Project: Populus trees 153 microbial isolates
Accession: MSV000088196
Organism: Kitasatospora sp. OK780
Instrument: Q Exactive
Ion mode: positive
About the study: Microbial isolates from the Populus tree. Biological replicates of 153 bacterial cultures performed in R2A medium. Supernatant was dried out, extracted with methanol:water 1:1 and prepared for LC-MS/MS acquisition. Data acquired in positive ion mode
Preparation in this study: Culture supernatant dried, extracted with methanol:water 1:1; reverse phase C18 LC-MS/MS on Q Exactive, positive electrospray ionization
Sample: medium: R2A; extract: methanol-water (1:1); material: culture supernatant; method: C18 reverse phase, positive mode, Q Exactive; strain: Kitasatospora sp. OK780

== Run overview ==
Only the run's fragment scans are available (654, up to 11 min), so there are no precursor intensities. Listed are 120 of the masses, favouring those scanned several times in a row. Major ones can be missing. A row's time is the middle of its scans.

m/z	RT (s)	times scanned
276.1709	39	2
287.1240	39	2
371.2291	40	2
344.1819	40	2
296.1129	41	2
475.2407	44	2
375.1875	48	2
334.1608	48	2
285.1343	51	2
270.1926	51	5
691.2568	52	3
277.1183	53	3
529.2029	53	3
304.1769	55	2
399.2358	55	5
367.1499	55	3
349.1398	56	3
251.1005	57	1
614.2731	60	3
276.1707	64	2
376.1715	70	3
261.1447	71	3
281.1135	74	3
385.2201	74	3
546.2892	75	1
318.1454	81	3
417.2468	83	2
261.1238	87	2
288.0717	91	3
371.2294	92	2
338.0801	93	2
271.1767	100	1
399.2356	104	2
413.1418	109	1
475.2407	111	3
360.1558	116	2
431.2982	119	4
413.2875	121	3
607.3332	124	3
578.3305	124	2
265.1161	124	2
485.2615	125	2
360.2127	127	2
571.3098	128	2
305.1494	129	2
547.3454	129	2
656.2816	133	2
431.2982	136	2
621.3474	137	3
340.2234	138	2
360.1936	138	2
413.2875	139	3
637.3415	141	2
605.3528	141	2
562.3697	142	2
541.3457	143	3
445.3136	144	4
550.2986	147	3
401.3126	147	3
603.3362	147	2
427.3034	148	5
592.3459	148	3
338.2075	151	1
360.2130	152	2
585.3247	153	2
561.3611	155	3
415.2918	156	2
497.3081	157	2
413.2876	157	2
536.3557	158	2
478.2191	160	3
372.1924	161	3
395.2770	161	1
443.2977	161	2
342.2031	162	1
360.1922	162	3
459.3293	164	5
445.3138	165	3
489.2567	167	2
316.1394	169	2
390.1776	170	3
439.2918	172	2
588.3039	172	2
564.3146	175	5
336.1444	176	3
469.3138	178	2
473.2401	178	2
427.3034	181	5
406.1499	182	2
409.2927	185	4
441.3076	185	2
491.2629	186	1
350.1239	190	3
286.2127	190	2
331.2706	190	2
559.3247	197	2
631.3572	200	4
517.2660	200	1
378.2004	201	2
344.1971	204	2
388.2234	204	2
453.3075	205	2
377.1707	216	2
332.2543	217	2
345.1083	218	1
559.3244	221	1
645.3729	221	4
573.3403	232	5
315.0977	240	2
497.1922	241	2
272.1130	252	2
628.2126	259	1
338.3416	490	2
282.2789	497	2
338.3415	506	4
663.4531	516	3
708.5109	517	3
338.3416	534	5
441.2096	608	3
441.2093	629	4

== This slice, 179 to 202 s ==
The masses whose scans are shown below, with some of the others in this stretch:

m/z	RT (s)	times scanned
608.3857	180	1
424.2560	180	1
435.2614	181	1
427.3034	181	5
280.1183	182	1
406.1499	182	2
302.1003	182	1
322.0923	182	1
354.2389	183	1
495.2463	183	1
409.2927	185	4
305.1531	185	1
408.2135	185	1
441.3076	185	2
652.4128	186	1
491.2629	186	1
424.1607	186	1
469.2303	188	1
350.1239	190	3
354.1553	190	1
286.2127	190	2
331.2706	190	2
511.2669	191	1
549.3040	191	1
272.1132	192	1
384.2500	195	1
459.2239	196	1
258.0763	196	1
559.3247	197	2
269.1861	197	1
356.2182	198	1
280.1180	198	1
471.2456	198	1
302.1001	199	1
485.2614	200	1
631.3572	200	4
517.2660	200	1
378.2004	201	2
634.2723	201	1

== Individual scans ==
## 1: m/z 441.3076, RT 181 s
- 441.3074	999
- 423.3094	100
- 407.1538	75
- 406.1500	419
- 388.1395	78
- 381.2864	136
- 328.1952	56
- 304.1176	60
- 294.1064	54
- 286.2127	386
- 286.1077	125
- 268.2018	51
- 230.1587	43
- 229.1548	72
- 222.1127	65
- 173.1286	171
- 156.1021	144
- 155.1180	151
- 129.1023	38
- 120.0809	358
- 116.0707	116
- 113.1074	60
Tentative composition C22H41N4O5+.
Assigned peaks: 113.1074 = C6H13N2+; 116.0707 = C5H10NO2+; 155.1180 = C8H15N2O+; 156.1021 = C8H14NO2+; 173.1286 = C8H17N2O2+; 222.1127 = C12H16NO3+; 229.1548 = C11H21N2O3+; 268.2018 = C14H26N3O2+; 286.2127 = C14H28N3O3+; 381.2864 = C20H37N4O3+ (C2H4O2 lost); 441.3074 = C22H41N4O5+ precursor

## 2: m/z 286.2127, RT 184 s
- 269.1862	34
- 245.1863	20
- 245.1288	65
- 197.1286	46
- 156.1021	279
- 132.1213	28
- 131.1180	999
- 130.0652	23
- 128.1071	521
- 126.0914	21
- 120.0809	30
The ion is C14H28N3O3+. Class: Carboxylic acids and derivatives.
Assigned peaks: 128.1071 = C7H14NO+; 131.1180 = C6H15N2O+; 156.1021 = C8H14NO2+; 197.1286 = C10H17N2O2+ (C4H11NO lost)

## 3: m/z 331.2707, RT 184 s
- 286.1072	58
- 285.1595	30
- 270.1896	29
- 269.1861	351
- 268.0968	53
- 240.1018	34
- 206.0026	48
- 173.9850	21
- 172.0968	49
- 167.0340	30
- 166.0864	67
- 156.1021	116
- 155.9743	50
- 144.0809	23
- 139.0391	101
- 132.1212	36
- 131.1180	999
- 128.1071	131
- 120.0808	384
Small ions: 156.1021 C8H14NO2+, 131.1180 C6H15N2O+, 128.1071 C7H14NO+. Candidate ion formulas, none certain: C16H35N4O3+ 0.23.

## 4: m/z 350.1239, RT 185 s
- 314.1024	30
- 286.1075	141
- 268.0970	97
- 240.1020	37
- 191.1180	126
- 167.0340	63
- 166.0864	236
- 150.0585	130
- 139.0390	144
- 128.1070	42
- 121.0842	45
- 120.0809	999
Ion C17H20NO7+, likely [M+H]+ of C17H19NO7; structure open.
Assigned peaks: 128.1070 = C7H14NO+; 139.0390 = C7H7O3+; 166.0864 = C9H12NO2+; 167.0340 = C8H7O4+; 268.0970 = C16H14NO3+; 286.1075 = C16H16NO4+ (CH2O2 + H2O lost)

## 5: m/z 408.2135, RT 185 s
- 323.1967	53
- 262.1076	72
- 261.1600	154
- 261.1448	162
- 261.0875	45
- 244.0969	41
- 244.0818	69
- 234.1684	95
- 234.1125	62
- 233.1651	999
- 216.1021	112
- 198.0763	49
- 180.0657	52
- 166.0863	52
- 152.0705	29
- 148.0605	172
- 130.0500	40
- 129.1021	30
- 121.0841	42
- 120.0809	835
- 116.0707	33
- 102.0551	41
[M+H]+ of C20H29N3O6; a weak lead is Phe-Leu-Glu, CC(C)CC(NC(=O)C(N)Cc1ccccc1)C(=O)NC(CCC(=O)O)C(=O)O or something close to it.
Assigned peaks: 102.0551 = C4H8NO2+; 148.0605 = C5H10NO4+; 166.0863 = C9H12NO2+; 180.0657 = C9H10NO3+; 198.0763 = C9H12NO4+; 216.1021 = C13H14NO2+; 233.1651 = C14H21N2O+; 234.1125 = C13H16NO3+; 244.0818 = C10H14NO6+; 244.0969 = C14H14NO3+; 261.0875 = C13H13N2O4+; 261.1448 = C11H21N2O5+; 261.1600 = C15H21N2O2+; 262.1076 = C14H16NO4+; 323.1967 = C17H27N2O4+ (C3H3NO2 lost)
Chance of each structure for C20H29N3O6 [M+H]+: Phe-Leu-Glu, CC(C)CC(NC(=O)C(N)Cc1ccccc1)C(=O)NC(CCC(=O)O)C(=O)O, p=0.15; Phe-Ile-Glu, CCC(C)C(NC(=O)C(N)Cc1ccccc1)C(=O)NC(CCC(=O)O)C(=O)O, p=0.11; Ile-Phe-Glu, CCC(C)C(N)C(=O)NC(Cc1ccccc1)C(=O)NC(CCC(=O)O)C(=O)O, p=0.03; not listed, p=0.71

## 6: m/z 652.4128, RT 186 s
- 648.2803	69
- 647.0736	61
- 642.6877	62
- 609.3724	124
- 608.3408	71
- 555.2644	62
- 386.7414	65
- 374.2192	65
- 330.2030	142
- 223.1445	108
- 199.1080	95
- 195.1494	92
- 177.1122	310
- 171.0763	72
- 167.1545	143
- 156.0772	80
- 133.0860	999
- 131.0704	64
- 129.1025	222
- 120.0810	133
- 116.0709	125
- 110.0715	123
Likely HO-PEG14-OH, OCCOCCOCCOCCOCCOCCOCCOCCOCCOCCOCCOCCOCCOCCO (C28H58O15, [M+NH4]+). This scan alone may not settle the call.
Assigned peaks: 131.0704 = C6H11O3+; 133.0860 = C6H13O3+ from *CCOCCOCCO; 177.1122 = C8H17O4+ from *CCOCCOCCOCCO
Chance of each structure for C28H58O15 [M+NH4]+: HO-PEG14-OH, OCCOCCOCCOCCOCCOCCOCCOCCOCCOCCOCCOCCOCCOCCO, p=0.77; not listed, p=0.23

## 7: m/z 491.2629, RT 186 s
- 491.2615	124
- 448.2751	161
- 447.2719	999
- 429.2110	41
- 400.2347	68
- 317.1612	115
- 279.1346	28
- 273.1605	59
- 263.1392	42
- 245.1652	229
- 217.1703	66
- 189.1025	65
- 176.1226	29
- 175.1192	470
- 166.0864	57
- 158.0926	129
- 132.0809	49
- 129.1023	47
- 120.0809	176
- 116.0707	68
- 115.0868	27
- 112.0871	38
Ion C23H35N6O6+, likely [M+H]+ of C23H34N6O6; structure open.
Assigned peaks: 116.0707 = C5H10NO2+; 132.0809 = C9H10N+; 158.0926 = C6H12N3O2+; 166.0864 = C9H12NO2+; 175.1192 = C6H15N4O2+; 189.1025 = C11H13N2O+; 217.1703 = C14H21N2+; 245.1652 = C15H21N2O+; 263.1392 = C14H19N2O3+; 273.1605 = C16H21N2O2+; 317.1612 = C16H21N4O3+; 400.2347 = C21H30N5O3+ (C2H5NO3 lost); 447.2719 = C22H35N6O4+ (CO2 lost); 491.2615 = C23H35N6O6+ precursor

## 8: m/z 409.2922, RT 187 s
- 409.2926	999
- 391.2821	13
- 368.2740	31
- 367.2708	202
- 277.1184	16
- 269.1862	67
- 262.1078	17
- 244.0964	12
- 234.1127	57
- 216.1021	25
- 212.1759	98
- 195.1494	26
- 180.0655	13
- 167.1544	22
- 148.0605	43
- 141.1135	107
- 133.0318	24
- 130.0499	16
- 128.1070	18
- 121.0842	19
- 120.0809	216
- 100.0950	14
The ion is C20H37N6O3+. Class: Carboxylic acids and derivatives. This scan alone may not settle the call.
Assigned peaks: 128.1070 = C7H14NO+; 130.0499 = C5H8NO3+; 141.1135 = C6H13N4+; 167.1544 = C10H19N2+; 180.0655 = C9H10NO3+; 195.1494 = C11H19N2O+; 212.1759 = C11H22N3O+; 216.1021 = C13H14NO2+; 234.1127 = C13H16NO3+; 269.1862 = C14H25N2O3+; 367.2708 = C19H35N4O3+ (CH2N2 lost); 391.2821 = C20H35N6O2+ (H2O lost); 409.2926 = C20H37N6O3+ precursor
Chance of each structure for C20H38N6O4 [M+H-H2O]+: leupeptin, CC(=O)NC(CC(C)C)C(=O)NC(CC(C)C)C(=O)NC(C=O)CCCNC(=N)N, p=0.23; not listed, p=0.77

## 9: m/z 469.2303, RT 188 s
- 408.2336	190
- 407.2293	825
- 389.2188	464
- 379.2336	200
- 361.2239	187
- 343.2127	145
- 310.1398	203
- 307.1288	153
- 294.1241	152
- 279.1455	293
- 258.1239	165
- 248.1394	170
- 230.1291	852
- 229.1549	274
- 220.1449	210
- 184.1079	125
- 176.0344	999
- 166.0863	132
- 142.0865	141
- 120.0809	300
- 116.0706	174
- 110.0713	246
Tentative composition C21H33N4O8+. The call may need more than this one scan.
Assigned peaks: 110.0713 = C5H8N3+; 116.0706 = C5H10NO2+; 142.0865 = C7H12NO2+; 166.0863 = C9H12NO2+; 176.0344 = C9H6NO3+; 184.1079 = C8H14N3O2+; 220.1449 = C12H18N3O+; 229.1549 = C11H21N2O3+; 230.1291 = C13H16N3O+; 248.1394 = C13H18N3O2+; 258.1239 = C14H16N3O2+; 279.1455 = C13H19N4O3+; 307.1288 = C15H19N2O5+; 310.1398 = C14H20N3O5+; 361.2239 = C19H29N4O3+; 379.2336 = C19H31N4O4+ (C2H2O4 lost); 407.2293 = C20H31N4O5+ (CH2O3 lost)
Chance of each structure for C21H32N4O8 [M+H]+: CC(C)C(NC(=O)C(N)CO)C(=O)NC(C(=O)NC(Cc1ccc(O)cc1)C(=O)O)C(C)O (in silico), p=0.10; not listed, p=0.90

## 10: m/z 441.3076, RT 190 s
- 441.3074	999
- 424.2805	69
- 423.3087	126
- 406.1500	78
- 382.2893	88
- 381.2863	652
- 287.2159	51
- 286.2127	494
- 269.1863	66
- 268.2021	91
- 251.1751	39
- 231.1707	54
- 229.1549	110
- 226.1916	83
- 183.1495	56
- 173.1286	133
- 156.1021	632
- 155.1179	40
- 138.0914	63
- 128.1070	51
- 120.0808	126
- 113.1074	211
Tentative composition C22H41N4O5+.
Assigned peaks: 113.1074 = C6H13N2+; 128.1070 = C7H14NO+; 138.0914 = C8H12NO+; 155.1179 = C8H15N2O+; 156.1021 = C8H14NO2+; 173.1286 = C8H17N2O2+; 183.1495 = C10H19N2O+; 226.1916 = C12H24N3O+; 229.1549 = C11H21N2O3+; 231.1707 = C11H23N2O3+; 251.1751 = C14H23N2O2+; 268.2021 = C14H26N3O2+; 269.1863 = C14H25N2O3+; 286.2127 = C14H28N3O3+; 381.2863 = C20H37N4O3+ (C2H4O2 lost); 424.2805 = C22H38N3O5+ (NH3 lost); 441.3074 = C22H41N4O5+ precursor

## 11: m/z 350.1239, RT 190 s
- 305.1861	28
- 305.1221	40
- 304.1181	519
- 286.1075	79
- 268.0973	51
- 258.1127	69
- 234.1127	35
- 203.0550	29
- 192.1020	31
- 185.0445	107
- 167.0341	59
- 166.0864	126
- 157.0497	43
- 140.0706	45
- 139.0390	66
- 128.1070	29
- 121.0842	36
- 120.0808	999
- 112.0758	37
Ion C17H20NO7+, likely [M+H]+ of C17H19NO7; structure open.
Assigned peaks: 139.0390 = C7H7O3+; 140.0706 = C7H10NO2+; 157.0497 = C7H9O4+; 166.0864 = C9H12NO2+; 167.0341 = C8H7O4+; 185.0445 = C8H9O5+; 258.1127 = C15H16NO3+ (C2H4O4 lost); 268.0973 = C16H14NO3+; 286.1075 = C16H16NO4+ (CH2O2 + H2O lost); 304.1181 = C16H18NO5+ (CH2O2 lost)

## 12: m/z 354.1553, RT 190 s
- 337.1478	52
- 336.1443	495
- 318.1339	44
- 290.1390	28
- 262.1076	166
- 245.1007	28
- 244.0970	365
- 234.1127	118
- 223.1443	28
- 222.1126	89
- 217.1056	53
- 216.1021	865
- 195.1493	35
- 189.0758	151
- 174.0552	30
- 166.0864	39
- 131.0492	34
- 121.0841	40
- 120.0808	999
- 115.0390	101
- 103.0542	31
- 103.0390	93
Ion C17H24NO7+, likely [M+H]+ of C17H23NO7; structure open.
Assigned peaks: 103.0390 = C4H7O3+; 115.0390 = C5H7O3+; 189.0758 = C8H13O5+; 216.1021 = C13H14NO2+; 222.1126 = C12H16NO3+; 234.1127 = C13H16NO3+; 244.0970 = C14H14NO3+; 262.1076 = C14H16NO4+ (C3H8O3 lost); 318.1339 = C17H20NO5+ (2 H2O lost); 336.1443 = C17H22NO6+ (H2O lost)

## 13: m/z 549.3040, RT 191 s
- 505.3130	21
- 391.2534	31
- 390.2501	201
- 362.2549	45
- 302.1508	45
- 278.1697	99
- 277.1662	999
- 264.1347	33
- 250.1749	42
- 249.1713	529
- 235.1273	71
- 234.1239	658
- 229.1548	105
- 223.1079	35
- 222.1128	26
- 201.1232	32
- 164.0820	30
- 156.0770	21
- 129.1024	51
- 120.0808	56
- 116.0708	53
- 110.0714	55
Tentative composition C26H41N6O7+. This scan alone may not settle the call.
Assigned peaks: 110.0714 = C5H8N3+; 116.0708 = C5H10NO2+; 229.1548 = C11H21N2O3+; 234.1239 = C12H16N3O2+; 249.1713 = C13H21N4O+; 277.1662 = C14H21N4O2+; 302.1508 = C16H20N3O3+

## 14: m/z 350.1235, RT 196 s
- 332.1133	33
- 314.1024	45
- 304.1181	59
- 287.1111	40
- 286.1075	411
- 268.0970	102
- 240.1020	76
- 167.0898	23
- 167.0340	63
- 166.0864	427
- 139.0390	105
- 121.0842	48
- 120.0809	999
Ion C17H20NO7+, likely [M+H]+ of C17H19NO7; structure open.
Assigned peaks: 139.0390 = C7H7O3+; 166.0864 = C9H12NO2+; 167.0340 = C8H7O4+; 240.1020 = C15H14NO2+; 268.0970 = C16H14NO3+; 286.1075 = C16H16NO4+ (CH2O2 + H2O lost); 304.1181 = C16H18NO5+ (CH2O2 lost); 314.1024 = C17H16NO5+ (2 H2O lost)

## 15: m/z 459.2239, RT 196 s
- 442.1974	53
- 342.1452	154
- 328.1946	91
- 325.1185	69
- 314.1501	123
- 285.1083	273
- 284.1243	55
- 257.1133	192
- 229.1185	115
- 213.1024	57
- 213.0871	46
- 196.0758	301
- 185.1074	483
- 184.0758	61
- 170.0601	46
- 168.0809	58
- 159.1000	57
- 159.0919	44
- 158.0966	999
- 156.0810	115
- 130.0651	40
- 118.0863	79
Ion C23H31N4O6+, likely [M+H]+ of C23H30N4O6; structure open.
Assigned peaks: 118.0863 = C5H12NO2+; 130.0651 = C9H8N+; 156.0810 = C11H10N+; 158.0966 = C11H12N+; 159.0919 = C10H11N2+; 168.0809 = C12H10N+; 170.0601 = C11H8NO+; 184.0758 = C12H10NO+; 185.1074 = C12H13N2+; 196.0758 = C13H10NO+; 213.0871 = C9H13N2O4+; 213.1024 = C13H13N2O+; 229.1185 = C10H17N2O4+; 257.1133 = C11H17N2O5+; 284.1243 = C12H18N3O5+; 285.1083 = C12H17N2O6+; 314.1501 = C17H20N3O3+; 325.1185 = C18H17N2O4+; 342.1452 = C18H20N3O4+; 442.1974 = C23H28N3O6+ (NH3 lost)

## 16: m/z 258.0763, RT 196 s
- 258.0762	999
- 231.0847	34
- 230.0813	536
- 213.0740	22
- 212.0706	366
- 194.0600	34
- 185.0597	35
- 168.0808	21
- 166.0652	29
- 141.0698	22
Ion C14H12NO4+, likely [M+H]+ of C14H11NO4; structure open.
Assigned peaks: 141.0698 = C11H9+; 166.0652 = C12H8N+ (C2H4O4 lost); 185.0597 = C12H9O2+ (C2H3NO2 lost); 194.0600 = C13H8NO+ (CH2O2 + H2O lost); 212.0706 = C13H10NO2+ (CH2O2 lost); 230.0813 = C13H12NO3+ (CO lost); 258.0762 = C14H12NO4+ precursor

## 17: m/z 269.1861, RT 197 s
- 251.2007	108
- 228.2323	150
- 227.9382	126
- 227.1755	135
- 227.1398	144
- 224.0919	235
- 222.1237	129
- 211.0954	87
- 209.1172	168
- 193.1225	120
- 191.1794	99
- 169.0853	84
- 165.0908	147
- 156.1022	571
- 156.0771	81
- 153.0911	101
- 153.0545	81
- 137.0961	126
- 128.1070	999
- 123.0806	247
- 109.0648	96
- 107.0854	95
The ion is C14H25N2O3+. Another ion of the same compound would help confirm this.
Assigned peaks: 107.0854 = C8H11+; 109.0648 = C7H9O+; 123.0806 = C8H11O+; 128.1070 = C7H14NO+; 137.0961 = C9H13O+; 153.0545 = C8H9O3+; 153.0911 = C9H13O2+; 156.1022 = C8H14NO2+; 165.0908 = C10H13O2+; 169.0853 = C9H13O3+; 193.1225 = C12H17O2+ (C2H8N2O lost); 209.1172 = C12H17O3+ (C2H8N2 lost); 227.1398 = C11H19N2O3+ (C3H6 lost); 227.1755 = C12H23N2O2+ (C2H2O lost)

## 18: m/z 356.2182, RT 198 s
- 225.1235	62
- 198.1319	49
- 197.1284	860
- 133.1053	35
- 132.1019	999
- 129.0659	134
Ion C17H30N3O5+, likely [M+H]+ of C17H29N3O5; structure open.
Assigned peaks: 129.0659 = C5H9N2O2+; 132.1019 = C6H14NO2+; 197.1284 = C10H17N2O2+; 225.1235 = C11H17N2O3+

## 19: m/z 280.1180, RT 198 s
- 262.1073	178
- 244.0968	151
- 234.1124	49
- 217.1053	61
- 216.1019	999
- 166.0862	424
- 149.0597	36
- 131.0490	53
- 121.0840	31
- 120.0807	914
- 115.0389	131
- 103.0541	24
Ion C14H18NO5+, likely [M+H]+ of C14H17NO5; structure open.
Assigned peaks: 115.0389 = C5H7O3+; 131.0490 = C9H7O+; 166.0862 = C9H12NO2+; 216.1019 = C13H14NO2+ (CH2O2 + H2O lost); 234.1124 = C13H16NO3+ (CH2O2 lost); 244.0968 = C14H14NO3+ (2 H2O lost); 262.1073 = C14H16NO4+ (H2O lost)
Chance of each structure for C14H17NO5 [M+H]+: 5-[[(1S)-1-carboxy-2-phenylethyl]amino]-5-oxopentanoic acid, O=C(O)CCCC(=O)NC(Cc1ccccc1)C(=O)O, p=0.14; CC(CC(=O)NC(Cc1ccccc1)C(=O)O)C(=O)O (in silico), p=0.04; CC(CC(=O)O)C(=O)NC(Cc1ccccc1)C(=O)O (in silico), p=0.04; not listed, p=0.78

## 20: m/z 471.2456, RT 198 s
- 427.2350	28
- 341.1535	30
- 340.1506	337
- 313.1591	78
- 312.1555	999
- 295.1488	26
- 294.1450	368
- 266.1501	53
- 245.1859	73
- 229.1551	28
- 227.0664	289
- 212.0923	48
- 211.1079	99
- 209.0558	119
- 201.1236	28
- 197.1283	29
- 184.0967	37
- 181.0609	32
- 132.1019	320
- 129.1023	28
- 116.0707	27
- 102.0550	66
Tentative composition C21H35N4O8+.
Assigned peaks: 102.0550 = C4H8NO2+; 132.1019 = C6H14NO2+; 209.0558 = C9H9N2O4+; 211.1079 = C10H15N2O3+; 212.0923 = C10H14NO4+; 227.0664 = C9H11N2O5+; 245.1859 = C12H25N2O3+; 266.1501 = C13H20N3O3+; 294.1450 = C14H20N3O4+; 312.1555 = C14H22N3O5+; 340.1506 = C15H22N3O6+

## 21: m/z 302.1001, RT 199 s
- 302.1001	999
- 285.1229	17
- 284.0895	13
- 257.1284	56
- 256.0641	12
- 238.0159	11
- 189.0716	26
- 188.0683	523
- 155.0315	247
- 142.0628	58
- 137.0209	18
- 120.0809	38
Comes out with scan 19, and together they fit one molecule, C14H17NO5, as [M+H]+ there and [M+Na]+ here. That would make the ion C14H17NNaO5+.
Assigned peaks: 142.0628 = C8H9NNa+; 155.0315 = C5H8NaO4+; 188.0683 = C9H11NNaO2+; 302.1001 = C14H17NNaO5+ precursor
Chance of each structure for C14H17NO5 [M+Na]+: 5-[[(1S)-1-carboxy-2-phenylethyl]amino]-5-oxopentanoic acid, O=C(O)CCCC(=O)NC(Cc1ccccc1)C(=O)O, p=0.18; not listed, p=0.82

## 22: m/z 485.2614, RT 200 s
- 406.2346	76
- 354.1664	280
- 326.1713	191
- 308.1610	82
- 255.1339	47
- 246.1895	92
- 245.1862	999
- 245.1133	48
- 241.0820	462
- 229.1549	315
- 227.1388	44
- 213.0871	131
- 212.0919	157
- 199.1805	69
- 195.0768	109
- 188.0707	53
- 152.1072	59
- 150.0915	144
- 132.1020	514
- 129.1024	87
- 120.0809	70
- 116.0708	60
Tentative composition C22H37N4O8+.
Assigned peaks: 116.0708 = C5H10NO2+; 132.1020 = C6H14NO2+; 150.0915 = C9H12NO+; 152.1072 = C9H14NO+; 188.0707 = C11H10NO2+; 195.0768 = C9H11N2O3+; 199.1805 = C11H23N2O+; 212.0919 = C10H14NO4+; 213.0871 = C9H13N2O4+; 227.1388 = C11H19N2O3+; 229.1549 = C11H21N2O3+; 241.0820 = C10H13N2O5+; 245.1133 = C10H17N2O5+; 245.1862 = C12H25N2O3+; 255.1339 = C12H19N2O4+; 308.1610 = C15H22N3O4+; 326.1713 = C15H24N3O5+; 354.1664 = C16H24N3O6+; 406.2346 = C21H32N3O5+ (CH5NO3 lost)

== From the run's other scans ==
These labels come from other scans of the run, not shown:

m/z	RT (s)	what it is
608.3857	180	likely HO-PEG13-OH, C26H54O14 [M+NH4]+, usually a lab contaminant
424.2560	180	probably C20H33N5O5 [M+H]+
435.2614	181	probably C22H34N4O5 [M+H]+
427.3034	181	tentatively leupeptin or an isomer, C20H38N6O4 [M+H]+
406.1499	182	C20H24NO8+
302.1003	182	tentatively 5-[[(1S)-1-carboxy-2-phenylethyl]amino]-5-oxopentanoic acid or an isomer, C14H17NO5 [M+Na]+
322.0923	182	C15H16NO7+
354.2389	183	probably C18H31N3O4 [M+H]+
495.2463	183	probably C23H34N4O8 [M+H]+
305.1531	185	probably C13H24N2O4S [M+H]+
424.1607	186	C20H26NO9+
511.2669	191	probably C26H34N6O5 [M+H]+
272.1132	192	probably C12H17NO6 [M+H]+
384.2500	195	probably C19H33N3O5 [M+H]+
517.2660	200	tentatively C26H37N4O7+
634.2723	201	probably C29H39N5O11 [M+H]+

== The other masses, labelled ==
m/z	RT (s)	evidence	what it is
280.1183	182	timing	probably [M+H]+ of the molecule that gives 302.1003 (C14H17NO5)
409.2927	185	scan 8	probably C20H37N6O3+
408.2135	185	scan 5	tentatively Phe-Leu-Glu or an isomer, C20H29N3O6 [M+H]+
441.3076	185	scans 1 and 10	tentatively C22H41N4O5+
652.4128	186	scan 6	likely HO-PEG14-OH, C28H58O15 [M+NH4]+, usually a lab contaminant
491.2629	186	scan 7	probably C23H34N6O6 [M+H]+
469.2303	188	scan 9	tentatively C21H33N4O8+
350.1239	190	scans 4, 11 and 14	probably C17H19NO7 [M+H]+
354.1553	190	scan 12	probably C17H23NO7 [M+H]+
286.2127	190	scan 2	C14H28N3O3+
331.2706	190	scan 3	unlabelled
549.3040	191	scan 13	tentatively C26H41N6O7+
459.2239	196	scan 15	probably C23H30N4O6 [M+H]+
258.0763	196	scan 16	probably C14H11NO4 [M+H]+
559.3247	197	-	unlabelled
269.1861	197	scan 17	probably C14H25N2O3+
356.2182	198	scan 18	probably C17H29N3O5 [M+H]+
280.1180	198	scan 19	probably C14H17NO5 [M+H]+
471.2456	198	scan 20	tentatively C21H35N4O8+
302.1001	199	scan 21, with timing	probably [M+Na]+ of the molecule that gives 280.1180 (C14H17NO5)
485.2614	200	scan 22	tentatively C22H37N4O8+
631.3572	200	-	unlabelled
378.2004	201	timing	probably [M+Na]+ of the molecule that gives 356.2182 (C17H29N3O5)

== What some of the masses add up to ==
- At 182 s, 2 masses probably come from one molecule, tentatively 5-[[(1S)-1-carboxy-2-phenylethyl]amino]-5-oxopentanoic acid or an isomer (C14H17NO5): 302.1003 [M+Na]+ and 280.1183 [M+H]+.
- At 198 s, 2 masses probably come from one molecule, C17H29N3O5: 356.2182 [M+H]+ and 378.2004 [M+Na]+.
- At 198 s, 2 masses probably come from one molecule, C14H17NO5: 280.1180 [M+H]+ and 302.1001 [M+Na]+.